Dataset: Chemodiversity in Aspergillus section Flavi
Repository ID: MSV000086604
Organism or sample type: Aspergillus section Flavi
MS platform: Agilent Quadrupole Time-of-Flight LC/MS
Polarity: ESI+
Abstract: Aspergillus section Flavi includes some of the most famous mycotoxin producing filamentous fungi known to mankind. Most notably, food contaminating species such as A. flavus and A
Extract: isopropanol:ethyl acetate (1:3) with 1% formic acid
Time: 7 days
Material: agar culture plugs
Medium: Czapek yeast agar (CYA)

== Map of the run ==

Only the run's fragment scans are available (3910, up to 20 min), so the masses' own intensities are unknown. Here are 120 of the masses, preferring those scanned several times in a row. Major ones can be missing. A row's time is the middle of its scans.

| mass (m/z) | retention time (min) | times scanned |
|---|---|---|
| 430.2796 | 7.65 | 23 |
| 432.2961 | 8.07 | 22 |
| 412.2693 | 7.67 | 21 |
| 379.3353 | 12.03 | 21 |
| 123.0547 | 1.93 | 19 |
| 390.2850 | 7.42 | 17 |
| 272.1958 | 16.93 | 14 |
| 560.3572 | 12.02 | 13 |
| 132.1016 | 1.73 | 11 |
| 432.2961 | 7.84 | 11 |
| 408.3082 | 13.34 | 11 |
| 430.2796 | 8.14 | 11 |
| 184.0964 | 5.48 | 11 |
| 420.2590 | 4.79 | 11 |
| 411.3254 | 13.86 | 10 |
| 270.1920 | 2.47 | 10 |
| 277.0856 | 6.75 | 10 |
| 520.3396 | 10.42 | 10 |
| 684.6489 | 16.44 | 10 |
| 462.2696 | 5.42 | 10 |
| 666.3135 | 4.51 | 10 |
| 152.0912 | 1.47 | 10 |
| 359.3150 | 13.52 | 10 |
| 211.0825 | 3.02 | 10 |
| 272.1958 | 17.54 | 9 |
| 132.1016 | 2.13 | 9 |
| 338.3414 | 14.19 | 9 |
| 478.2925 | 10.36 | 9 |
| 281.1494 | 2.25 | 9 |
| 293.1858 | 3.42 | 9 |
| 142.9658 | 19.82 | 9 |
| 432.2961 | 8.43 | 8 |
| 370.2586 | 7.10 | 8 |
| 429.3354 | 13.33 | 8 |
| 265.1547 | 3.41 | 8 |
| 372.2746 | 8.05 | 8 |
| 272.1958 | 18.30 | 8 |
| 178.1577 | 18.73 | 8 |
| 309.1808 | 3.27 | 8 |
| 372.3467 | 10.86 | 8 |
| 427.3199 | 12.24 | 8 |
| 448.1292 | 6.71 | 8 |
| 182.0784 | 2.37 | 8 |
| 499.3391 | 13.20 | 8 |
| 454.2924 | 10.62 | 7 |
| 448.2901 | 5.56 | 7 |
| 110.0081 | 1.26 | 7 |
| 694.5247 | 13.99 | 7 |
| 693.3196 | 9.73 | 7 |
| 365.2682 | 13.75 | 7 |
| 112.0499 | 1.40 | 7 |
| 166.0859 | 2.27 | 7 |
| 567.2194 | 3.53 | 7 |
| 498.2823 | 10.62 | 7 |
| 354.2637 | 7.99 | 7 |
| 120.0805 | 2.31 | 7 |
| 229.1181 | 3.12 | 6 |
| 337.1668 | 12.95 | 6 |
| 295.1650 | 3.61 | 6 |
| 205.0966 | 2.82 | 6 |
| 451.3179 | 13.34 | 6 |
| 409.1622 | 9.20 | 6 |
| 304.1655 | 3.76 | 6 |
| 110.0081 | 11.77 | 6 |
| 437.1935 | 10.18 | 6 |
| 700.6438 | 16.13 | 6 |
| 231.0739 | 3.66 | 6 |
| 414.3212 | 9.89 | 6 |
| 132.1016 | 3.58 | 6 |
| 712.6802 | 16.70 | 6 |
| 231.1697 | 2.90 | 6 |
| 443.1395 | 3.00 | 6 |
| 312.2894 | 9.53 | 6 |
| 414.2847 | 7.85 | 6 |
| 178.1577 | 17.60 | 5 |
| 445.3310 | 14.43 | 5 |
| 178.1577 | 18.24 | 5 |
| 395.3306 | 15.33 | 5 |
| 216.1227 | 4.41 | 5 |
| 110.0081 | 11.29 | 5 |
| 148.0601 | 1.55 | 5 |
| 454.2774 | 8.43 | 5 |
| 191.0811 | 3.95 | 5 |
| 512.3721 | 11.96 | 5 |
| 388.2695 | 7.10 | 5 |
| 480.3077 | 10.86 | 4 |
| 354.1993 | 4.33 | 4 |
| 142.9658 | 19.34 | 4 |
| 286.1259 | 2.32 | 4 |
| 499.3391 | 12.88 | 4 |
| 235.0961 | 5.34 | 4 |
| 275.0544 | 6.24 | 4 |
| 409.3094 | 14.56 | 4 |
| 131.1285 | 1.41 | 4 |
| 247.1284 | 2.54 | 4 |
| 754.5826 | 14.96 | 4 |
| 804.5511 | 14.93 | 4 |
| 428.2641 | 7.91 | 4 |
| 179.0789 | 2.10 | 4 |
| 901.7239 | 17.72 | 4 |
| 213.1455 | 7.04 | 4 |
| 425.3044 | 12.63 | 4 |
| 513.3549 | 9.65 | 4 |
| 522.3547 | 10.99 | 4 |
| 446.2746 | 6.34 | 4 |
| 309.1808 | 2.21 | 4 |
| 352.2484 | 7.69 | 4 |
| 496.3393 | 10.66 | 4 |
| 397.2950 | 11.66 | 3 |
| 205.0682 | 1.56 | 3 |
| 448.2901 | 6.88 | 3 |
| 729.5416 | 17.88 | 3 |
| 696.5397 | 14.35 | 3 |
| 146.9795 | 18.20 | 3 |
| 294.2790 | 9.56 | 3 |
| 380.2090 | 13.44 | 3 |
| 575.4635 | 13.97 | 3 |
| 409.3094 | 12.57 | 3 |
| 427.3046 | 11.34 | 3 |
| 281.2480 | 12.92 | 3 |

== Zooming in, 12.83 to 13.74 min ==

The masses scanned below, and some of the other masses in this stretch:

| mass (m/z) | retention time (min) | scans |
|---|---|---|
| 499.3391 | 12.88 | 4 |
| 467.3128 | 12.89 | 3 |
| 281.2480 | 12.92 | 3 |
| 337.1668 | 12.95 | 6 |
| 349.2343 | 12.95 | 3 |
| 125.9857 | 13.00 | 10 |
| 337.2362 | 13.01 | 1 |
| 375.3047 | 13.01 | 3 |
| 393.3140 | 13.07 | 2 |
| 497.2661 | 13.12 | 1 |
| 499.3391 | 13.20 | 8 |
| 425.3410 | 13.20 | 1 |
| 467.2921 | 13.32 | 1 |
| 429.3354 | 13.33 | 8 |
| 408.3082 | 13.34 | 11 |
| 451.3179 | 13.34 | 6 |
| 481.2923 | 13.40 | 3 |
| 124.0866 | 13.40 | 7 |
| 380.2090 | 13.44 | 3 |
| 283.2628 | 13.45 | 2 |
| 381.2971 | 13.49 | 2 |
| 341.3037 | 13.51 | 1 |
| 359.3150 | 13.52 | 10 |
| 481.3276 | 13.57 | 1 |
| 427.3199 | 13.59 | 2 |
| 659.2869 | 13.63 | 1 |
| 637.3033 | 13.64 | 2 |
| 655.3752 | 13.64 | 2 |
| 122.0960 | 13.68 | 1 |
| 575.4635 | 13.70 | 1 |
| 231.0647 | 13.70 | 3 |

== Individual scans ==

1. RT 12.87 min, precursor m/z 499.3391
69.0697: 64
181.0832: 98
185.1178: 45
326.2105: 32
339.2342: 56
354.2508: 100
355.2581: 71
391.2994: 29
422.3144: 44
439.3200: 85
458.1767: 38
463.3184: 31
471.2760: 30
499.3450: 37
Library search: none. No formula scored well. Losses from the precursor: 2 H2O to 463.3184. Fragments with one fitting formula: 69.0697 C5H9+.

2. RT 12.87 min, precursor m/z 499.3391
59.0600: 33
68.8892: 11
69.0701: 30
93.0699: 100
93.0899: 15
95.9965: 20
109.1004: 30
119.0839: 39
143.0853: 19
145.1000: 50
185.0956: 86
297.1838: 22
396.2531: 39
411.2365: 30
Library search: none. No formula scored well. Fragments with one fitting formula: 143.0853 C11H11+, 109.1004 C8H13+, 93.0699 C7H9+, 69.0701 C5H9+, 59.0600 C2H7N2+.

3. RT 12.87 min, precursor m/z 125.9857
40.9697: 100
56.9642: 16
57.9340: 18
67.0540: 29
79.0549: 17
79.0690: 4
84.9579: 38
Likely inorganic or metal-containing ion.

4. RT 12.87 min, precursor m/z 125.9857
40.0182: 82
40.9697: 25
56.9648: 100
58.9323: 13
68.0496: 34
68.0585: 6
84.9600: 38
Likely inorganic or metal-containing ion.

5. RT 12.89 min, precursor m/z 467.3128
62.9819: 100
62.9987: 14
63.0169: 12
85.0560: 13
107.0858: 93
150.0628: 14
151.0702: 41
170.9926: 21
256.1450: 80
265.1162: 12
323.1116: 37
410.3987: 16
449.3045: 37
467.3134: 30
Ion formula probably C28H44NaO4+. Another ion of the same compound would help confirm this. Much of the strong signal is not assigned to this ion.

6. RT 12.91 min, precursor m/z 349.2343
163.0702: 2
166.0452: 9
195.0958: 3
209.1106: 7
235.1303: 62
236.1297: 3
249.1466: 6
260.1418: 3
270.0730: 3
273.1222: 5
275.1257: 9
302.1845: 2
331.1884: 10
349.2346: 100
Ion formula probably C19H34NaO4+. Another ion of the same compound would help confirm this.

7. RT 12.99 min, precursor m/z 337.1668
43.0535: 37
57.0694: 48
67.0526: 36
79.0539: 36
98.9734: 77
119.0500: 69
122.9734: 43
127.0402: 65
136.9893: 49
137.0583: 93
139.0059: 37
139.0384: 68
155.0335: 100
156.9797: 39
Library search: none. No formula scored well. Fragments with one fitting formula: 79.0539 C6H7+, 57.0694 C4H9+, 43.0535 C3H7+.

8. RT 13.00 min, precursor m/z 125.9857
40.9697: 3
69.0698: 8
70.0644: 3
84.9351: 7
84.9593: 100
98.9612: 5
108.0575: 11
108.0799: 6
Likely inorganic or metal-containing ion.

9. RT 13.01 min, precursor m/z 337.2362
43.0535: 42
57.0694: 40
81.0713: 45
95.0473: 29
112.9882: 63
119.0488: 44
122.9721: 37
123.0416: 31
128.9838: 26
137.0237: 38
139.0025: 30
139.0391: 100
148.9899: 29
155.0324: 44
Composition C20H33O4+; not identified further.

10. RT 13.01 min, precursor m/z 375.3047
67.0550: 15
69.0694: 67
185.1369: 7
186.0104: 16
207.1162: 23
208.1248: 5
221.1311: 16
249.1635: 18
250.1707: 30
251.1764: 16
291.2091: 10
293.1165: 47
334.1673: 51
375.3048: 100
Ion formula probably C28H39+. Another ion of the same compound would help confirm this.

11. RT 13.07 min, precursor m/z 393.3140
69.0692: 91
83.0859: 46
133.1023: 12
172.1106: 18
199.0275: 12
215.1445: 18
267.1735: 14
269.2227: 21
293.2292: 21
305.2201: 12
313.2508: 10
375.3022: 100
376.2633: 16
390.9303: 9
Fragments: 375.3022 C28H39+, 69.0692 C5H9+. Ion formula probably C28H41O+.

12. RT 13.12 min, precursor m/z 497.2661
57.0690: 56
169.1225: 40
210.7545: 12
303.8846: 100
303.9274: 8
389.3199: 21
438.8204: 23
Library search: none. No formula scored well. Fragments with one fitting formula: 169.1225 C10H17O2+, 57.0690 C4H9+.

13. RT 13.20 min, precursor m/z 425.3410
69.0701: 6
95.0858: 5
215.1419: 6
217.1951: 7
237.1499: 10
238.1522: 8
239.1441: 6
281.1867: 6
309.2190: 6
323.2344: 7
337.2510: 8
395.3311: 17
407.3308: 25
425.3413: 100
Fragments: 407.3308 C29H43O+, 395.3311 C28H43O+. Composition C29H45O2+; not identified further. Likely class: Steroids and steroid derivatives.

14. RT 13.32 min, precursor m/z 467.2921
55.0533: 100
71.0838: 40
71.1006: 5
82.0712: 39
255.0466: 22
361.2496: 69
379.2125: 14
[M+K]+ of C28H44O3; best candidate, uncertain: Ergosterol peroxide, CC(C)C(C)C=CC(C)C1CCC2C1(C)CCC1C23C=CC2(CC(O)CCC12C)OO3. Another ion of the same compound would help confirm this.

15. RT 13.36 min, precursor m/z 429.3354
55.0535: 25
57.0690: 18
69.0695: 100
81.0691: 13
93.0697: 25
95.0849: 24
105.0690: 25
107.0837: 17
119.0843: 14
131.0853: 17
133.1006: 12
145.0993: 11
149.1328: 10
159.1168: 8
Elutes with scan 14, and together they fit one molecule, C28H44O3, as [M+K]+ there and [M+H]+ here. Peaks explained: 105.0690 C8H9+, 95.0849 C7H11+, 93.0697 C7H9+, 69.0695 C5H9+, 57.0690 C4H9+, 55.0535 C4H7+. Formula C28H44O3, ion [M+H]+. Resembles Ergosterol peroxide (C12(C)CCC3C4(C=CC5(CC(O)CCC35C)OO4)C1CCC2C(C)C=CC(C)C(C)C) but not peak for peak; possibly an isomer. Class: Lipids and lipid-like molecules > Steroids and steroid derivatives.

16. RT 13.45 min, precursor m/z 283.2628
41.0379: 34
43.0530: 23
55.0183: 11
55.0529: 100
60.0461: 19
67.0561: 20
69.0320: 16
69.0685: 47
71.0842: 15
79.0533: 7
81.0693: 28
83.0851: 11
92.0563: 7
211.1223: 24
Fragments: 83.0851 C6H11+, 81.0693 C6H9+, 79.0533 C6H7+, 55.0183 C3H3O+, 41.0379 C3H5+. Ion formula probably C18H35O2+.

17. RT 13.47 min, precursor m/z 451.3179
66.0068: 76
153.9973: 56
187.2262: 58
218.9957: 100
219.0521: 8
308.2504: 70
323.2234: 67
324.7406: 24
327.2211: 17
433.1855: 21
Elutes with scan 14, and together they fit one molecule, C28H44O3, as [M+K]+ there and [M+Na]+ here. That would make the ion C28H44NaO3+.

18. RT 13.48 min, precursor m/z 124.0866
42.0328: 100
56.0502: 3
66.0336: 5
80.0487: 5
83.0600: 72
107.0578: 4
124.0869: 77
Composition C6H10N3+; not identified further. This scan alone may not settle the call.

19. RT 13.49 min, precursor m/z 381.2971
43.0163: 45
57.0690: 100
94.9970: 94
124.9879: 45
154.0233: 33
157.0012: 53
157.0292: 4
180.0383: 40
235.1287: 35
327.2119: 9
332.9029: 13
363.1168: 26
Composition C21H42NaO4+; not identified further. Another ion of the same compound would help confirm this.

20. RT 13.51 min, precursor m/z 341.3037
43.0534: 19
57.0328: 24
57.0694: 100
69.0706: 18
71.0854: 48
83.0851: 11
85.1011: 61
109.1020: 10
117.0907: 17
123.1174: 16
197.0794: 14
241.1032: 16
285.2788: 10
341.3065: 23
Fragment formulas: 85.1011 C6H13+, 71.0854 C5H11+, 69.0706 C5H9+, 57.0694 C4H9+, 57.0328 C3H5O+, 43.0534 C3H7+. Composition C21H41O3+; not identified further. Likely class: Glycerolipids.

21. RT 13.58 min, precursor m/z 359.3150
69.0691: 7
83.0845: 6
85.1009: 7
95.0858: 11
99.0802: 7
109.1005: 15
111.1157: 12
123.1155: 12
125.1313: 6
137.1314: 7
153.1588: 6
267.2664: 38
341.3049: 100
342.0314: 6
Peaks explained: 341.3049 C21H41O3+, 267.2664 C18H35O+, 109.1005 C8H13+. Likely the lipid MG 18:0 (C21H42O4, [M+H]+).

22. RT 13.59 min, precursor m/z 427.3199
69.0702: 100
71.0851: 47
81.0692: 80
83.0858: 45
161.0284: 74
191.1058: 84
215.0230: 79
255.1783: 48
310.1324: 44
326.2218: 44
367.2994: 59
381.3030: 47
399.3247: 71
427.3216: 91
Peaks explained: 191.1058 C12H15O2+, 69.0702 C5H9+. Ion formula probably C28H43O3+.

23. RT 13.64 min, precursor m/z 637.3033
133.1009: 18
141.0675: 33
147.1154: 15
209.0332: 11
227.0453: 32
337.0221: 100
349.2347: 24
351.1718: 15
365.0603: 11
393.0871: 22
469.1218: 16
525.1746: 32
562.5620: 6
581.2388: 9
Assigned product ions: 337.0221 C11H15O8P2+, 227.0453 C10H12O4P+, 141.0675 C4H14O3P+, 133.1009 C10H13+. Ion formula probably C33H51O8P2+.
Possible structures for C33H50O8P2 [M+H]+ (probability): CC(C)(C)c1ccc(OP2(=O)OCC3(CO2)COP(=O)(Oc2ccc(C(C)(C)C)cc2C(C)(C)C)OC3)c(C(C)(C)C)c1 0.29; CC(C)(C)c1cccc(C(C)(C)C)c1OP1(=O)OCC2(CO1)COP(=O)(Oc1c(C(C)(C)C)cccc1C(C)(C)C)OC2 (in silico) 0.07; none of these 0.64

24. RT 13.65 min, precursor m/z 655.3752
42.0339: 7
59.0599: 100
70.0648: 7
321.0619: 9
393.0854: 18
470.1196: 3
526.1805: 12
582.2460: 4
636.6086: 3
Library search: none. No formula scored well. Fragments with one fitting formula: 70.0648 C4H8N+, 59.0599 C2H7N2+, 42.0339 C2H4N+.

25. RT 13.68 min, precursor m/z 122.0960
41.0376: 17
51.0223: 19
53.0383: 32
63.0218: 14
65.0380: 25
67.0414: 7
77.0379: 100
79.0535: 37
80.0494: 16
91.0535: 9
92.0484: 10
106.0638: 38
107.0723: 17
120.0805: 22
Fragments: 79.0535 C6H7+, 77.0379 C6H5+, 65.0380 C5H5+, 53.0383 C4H5+, 51.0223 C4H3+, 41.0376 C3H5+. Ion C8H12N+, likely [M+H]+ of C8H11N; structure open. Likely class: Pyridines and derivatives.
Possible structures for C8H11N [M+H]+ (probability): 2,4,6-Trimethylpyridine, Cc1cc(C)nc(C)c1 0.28; 2,3,6-trimethylpyridine, Cc1ccc(C)c(C)n1 0.06; 2,3,5-Trimethylpyridine, Cc1cnc(C)c(C)c1 0.04; none of these 0.62

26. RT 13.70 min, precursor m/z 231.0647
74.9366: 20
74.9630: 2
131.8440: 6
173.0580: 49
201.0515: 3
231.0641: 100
Ion formula probably C13H11O4+. This scan alone may not settle the call.

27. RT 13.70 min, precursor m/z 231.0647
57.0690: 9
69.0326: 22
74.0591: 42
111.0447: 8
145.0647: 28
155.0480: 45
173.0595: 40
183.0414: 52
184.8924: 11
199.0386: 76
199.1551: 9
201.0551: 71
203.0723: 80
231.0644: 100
Fragments: 199.0386 C12H7O3+, 173.0595 C11H9O2+, 155.0480 C11H7O+. Ion formula probably C13H11O4+.

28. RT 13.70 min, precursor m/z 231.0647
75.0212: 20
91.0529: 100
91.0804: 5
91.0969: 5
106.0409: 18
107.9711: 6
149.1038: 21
Ion formula probably C13H11O4+. This scan alone may not settle the call.

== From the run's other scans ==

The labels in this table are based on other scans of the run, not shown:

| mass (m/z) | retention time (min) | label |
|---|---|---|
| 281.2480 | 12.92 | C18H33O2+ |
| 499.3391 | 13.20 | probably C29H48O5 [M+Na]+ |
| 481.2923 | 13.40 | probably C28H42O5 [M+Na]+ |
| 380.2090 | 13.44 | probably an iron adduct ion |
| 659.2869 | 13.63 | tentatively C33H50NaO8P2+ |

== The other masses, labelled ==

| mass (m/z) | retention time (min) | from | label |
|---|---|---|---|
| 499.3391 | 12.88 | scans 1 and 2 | unassigned |
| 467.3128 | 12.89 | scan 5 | tentatively C28H44NaO4+ (the spectrum may be mixed) |
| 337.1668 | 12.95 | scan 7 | unassigned |
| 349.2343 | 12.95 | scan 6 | tentatively C19H34NaO4+ |
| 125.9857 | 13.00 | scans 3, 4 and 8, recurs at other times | probably an inorganic or metal-containing ion (perhaps background, or a peak's tail) |
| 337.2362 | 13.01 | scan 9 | C20H33O4+ |
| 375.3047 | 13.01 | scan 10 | tentatively C28H39+ |
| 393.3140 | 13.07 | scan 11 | tentatively C28H41O+ |
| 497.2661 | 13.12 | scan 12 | unassigned |
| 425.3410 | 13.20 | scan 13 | C29H45O2+ |
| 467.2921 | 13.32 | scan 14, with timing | probably [M+K]+ of the molecule that gives 429.3354 (tentatively Ergosterol peroxide or an isomer) |
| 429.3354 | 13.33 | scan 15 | tentatively Ergosterol peroxide or an isomer, C28H44O3 [M+H]+ |
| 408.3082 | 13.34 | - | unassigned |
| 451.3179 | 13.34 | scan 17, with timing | probably [M+Na]+ of the molecule that gives 429.3354 (tentatively Ergosterol peroxide or an isomer) |
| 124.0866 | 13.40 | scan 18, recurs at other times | probably C6H10N3+ (perhaps background, or a peak's tail) |
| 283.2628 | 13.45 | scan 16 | tentatively C18H35O2+ |
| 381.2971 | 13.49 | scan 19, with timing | probably [M+Na]+ of the molecule that gives 359.3150 (likely MG 18:0) |
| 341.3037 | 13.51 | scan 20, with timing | probably [M+H-H2O]+ of the molecule that gives 359.3150 (likely MG 18:0) |
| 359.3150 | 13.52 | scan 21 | likely MG 18:0, C21H42O4 [M+H]+ |
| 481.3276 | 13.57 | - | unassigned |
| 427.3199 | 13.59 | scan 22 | tentatively C28H43O3+ |
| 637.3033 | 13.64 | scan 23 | tentatively C33H51O8P2+ |
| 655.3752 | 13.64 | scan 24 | unassigned |
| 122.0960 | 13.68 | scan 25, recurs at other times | probably C8H11N [M+H]+ (perhaps background, or a peak's tail) |
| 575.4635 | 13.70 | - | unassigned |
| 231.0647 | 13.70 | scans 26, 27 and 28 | tentatively C13H11O4+ |

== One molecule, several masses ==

- At 13.33 min, 3 masses probably come from one molecule, tentatively Ergosterol peroxide or an isomer (C28H44O3): 429.3354 [M+H]+, 451.3179 [M+Na]+ and 467.2921 [M+K]+.
- At 13.52 min, 3 masses probably come from one molecule, likely MG 18:0 (C21H42O4): 359.3150 [M+H]+, 381.2971 [M+Na]+ and 341.3037 [M+H-H2O]+.